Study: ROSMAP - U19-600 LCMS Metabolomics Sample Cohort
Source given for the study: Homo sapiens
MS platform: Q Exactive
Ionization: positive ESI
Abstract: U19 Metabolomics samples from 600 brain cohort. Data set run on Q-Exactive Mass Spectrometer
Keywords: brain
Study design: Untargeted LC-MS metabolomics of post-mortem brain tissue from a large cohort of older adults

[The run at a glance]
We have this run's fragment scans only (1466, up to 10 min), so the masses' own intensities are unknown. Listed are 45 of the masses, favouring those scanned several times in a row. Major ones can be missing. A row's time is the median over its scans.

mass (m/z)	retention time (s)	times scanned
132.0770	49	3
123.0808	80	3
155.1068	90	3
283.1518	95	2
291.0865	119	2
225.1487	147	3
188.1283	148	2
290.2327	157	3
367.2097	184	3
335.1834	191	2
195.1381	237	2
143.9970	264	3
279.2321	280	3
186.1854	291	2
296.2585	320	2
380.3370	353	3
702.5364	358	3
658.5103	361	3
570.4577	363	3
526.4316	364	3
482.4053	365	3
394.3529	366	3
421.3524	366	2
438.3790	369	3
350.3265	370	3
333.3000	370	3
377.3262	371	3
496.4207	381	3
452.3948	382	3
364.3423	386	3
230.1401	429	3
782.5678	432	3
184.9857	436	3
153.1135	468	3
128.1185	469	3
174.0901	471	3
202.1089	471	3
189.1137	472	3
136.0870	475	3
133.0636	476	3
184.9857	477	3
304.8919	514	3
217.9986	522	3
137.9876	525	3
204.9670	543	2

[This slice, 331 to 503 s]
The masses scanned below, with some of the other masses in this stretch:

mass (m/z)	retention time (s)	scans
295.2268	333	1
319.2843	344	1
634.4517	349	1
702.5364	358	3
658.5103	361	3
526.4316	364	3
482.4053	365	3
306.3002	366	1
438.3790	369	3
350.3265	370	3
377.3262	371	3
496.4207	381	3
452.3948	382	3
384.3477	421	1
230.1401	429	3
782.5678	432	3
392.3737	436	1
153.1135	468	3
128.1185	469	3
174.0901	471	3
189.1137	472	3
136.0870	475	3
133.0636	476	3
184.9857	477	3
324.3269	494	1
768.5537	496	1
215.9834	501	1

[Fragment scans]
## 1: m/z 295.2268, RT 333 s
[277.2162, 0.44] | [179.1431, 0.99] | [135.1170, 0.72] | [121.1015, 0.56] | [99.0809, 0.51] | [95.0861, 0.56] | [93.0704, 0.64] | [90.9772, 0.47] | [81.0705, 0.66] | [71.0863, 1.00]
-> C18H30O3, seen as [M+H]+: FA 18:3;O.
Annotated peaks:
71.0863 C5H11+
81.0705 C6H9+
93.0704 C7H9+
95.0861 C7H11+
99.0809 C6H11O+
121.1015 C9H13+
135.1170 C10H15+
179.1431 C12H19O+
277.2162 C18H29O2+

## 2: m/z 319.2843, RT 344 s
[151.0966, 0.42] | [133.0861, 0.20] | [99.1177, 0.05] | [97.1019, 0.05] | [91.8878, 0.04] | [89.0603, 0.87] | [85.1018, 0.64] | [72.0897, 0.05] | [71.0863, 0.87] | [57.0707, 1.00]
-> The ion is C18H39O4+. Likely class: Organooxygen compounds.
Annotated peaks:
57.0707 C4H9+
71.0863 C5H11+
85.1018 C6H13+
97.1019 C7H13+
99.1177 C7H15+
151.0966 C6H15O4+

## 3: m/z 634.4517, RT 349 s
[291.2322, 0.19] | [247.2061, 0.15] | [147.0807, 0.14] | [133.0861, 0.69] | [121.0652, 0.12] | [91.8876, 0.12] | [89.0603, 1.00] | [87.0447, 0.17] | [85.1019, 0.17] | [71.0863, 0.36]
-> [M+NH4]+ of C33H60O10; best candidate, uncertain: Nonoxynol-9, CCCCCCCCCc1ccc(OCCOCCOCCOCCOCCOCCOCCOCCOCCO)cc1.
Ranked candidates for C33H60O10 [M+NH4]+:
Nonoxynol-9, CCCCCCCCCc1ccc(OCCOCCOCCOCCOCCOCCOCCOCCOCCO)cc1 51%
CCCCCCC(C)(C)c1ccc(OCCOCCOCCOCCOCCOCCOCCOCCOCCO)cc1 8%
CCC(C)CC(C)(CC)c1ccc(OCCOCCOCCOCCOCCOCCOCCOCCOCCO)cc1 6%
CCC(C)CCC(CC)c1ccc(OCCOCCOCCOCCOCCOCCOCCOCCOCCO)cc1 6%
something else 29%
Annotated peaks:
71.0863 C5H11+
85.1019 C6H13+
87.0447 C4H7O2+
89.0603 C4H9O2+
121.0652 C8H9O+
133.0861 C6H13O3+
147.0807 C10H11O+
247.2061 C17H27O+
291.2322 C19H31O2+

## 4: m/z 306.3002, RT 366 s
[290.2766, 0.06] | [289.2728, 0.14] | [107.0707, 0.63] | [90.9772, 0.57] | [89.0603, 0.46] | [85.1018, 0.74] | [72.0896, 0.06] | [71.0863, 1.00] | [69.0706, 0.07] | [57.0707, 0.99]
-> Ion C17H40NO3+, likely [M+NH4]+ of C17H36O3; structure open. Likely class: Organooxygen compounds.
Ranked candidates for C17H36O3 [M+NH4]+:
2-[2-(11-methyldodecoxy)ethoxy]ethanol, CC(C)CCCCCCCCCCOCCOCCO 7%
2-(2-tridecoxyethoxy)ethanol, CCCCCCCCCCCCCOCCOCCO 6%
something else 87%
Annotated peaks:
57.0707 C4H9+
69.0706 C5H9+
71.0863 C5H11+
85.1018 C6H13+
107.0707 C4H11O3+

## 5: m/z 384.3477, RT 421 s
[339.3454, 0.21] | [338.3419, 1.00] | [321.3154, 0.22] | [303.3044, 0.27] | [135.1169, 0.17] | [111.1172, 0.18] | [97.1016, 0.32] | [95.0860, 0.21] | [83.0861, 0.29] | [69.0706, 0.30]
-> Ion C23H46NO3+, likely [M+H]+ of C23H45NO3; structure open.
Annotated peaks:
69.0706 C5H9+
83.0861 C6H11+
95.0860 C7H11+
97.1016 C7H13+
111.1172 C8H15+
135.1169 C10H15+
321.3154 C22H41O+
338.3419 C22H44NO+

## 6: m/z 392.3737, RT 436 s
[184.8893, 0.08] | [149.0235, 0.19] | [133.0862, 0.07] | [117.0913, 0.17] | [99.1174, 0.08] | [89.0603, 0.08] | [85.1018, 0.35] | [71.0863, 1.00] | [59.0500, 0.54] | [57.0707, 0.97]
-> Ion C22H50NO4+, likely [M+NH4]+ of C22H46O4; structure open. Likely class: Organooxygen compounds.
Ranked candidates for C22H46O4 [M+NH4]+:
CCCCCCCCCCCCCOCC(C)OCC(C)OCC(C)O (in silico) 10%
something else 90%
Annotated peaks:
57.0707 C4H9+
59.0500 C3H7O+
71.0863 C5H11+
85.1018 C6H13+
99.1174 C7H15+
117.0913 C6H13O2+

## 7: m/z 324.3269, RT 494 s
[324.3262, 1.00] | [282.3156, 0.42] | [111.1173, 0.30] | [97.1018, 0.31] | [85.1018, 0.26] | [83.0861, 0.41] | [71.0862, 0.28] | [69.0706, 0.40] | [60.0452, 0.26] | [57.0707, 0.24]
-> The ion is C21H42NO+.
Annotated peaks:
57.0707 C4H9+
60.0452 C2H6NO+
69.0706 C5H9+
71.0862 C5H11+
83.0861 C6H11+
85.1018 C6H13+
97.1018 C7H13+
111.1173 C8H15+
282.3156 C19H40N+
324.3262 C21H42NO+ (precursor)

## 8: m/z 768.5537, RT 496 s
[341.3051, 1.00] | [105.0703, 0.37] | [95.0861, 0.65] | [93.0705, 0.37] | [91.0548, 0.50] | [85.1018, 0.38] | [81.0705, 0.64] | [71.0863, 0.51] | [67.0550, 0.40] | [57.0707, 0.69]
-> The ion is C43H79NO8P+.
Annotated peaks:
57.0707 C4H9+
67.0550 C5H7+
71.0863 C5H11+
81.0705 C6H9+
85.1018 C6H13+
91.0548 C7H7+
93.0705 C7H9+
95.0861 C7H11+
105.0703 C8H9+
341.3051 C21H41O3+

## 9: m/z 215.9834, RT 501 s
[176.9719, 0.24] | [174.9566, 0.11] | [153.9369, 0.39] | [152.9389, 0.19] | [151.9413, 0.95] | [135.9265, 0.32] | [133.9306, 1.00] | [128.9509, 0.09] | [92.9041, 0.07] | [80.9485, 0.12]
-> Likely inorganic or metal-containing ion.

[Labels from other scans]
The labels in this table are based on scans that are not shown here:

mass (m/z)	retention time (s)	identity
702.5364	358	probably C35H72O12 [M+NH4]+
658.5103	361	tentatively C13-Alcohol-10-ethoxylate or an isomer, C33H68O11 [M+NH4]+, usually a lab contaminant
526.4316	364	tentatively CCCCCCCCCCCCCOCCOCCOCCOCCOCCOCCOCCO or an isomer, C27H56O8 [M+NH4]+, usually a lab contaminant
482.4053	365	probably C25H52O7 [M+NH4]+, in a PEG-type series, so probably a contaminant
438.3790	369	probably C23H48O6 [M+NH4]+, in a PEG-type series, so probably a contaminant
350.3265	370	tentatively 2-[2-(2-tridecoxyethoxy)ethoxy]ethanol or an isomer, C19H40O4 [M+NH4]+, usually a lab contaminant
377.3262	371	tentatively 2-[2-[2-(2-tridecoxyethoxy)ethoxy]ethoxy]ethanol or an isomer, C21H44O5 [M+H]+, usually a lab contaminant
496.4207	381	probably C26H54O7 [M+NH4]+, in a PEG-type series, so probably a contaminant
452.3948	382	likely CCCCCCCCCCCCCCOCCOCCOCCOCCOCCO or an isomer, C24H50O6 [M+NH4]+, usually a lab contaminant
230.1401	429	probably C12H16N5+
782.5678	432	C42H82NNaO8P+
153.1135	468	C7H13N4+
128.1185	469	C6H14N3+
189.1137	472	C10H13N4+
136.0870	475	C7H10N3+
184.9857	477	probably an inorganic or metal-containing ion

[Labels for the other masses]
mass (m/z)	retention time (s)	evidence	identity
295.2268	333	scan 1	putatively FA 18:3;O, C18H30O3 [M+H]+
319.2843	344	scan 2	C18H39O4+
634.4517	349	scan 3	tentatively Nonoxynol-9, C33H60O10 [M+NH4]+, usually a lab contaminant
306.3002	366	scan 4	probably C17H36O3 [M+NH4]+, in a PEG-type series, so probably a contaminant
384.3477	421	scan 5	probably C23H45NO3 [M+H]+
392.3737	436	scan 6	probably C22H46O4 [M+NH4]+
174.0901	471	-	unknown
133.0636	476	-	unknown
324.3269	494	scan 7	C21H42NO+
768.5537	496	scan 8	C43H79NO8P+
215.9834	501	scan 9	probably an inorganic or metal-containing ion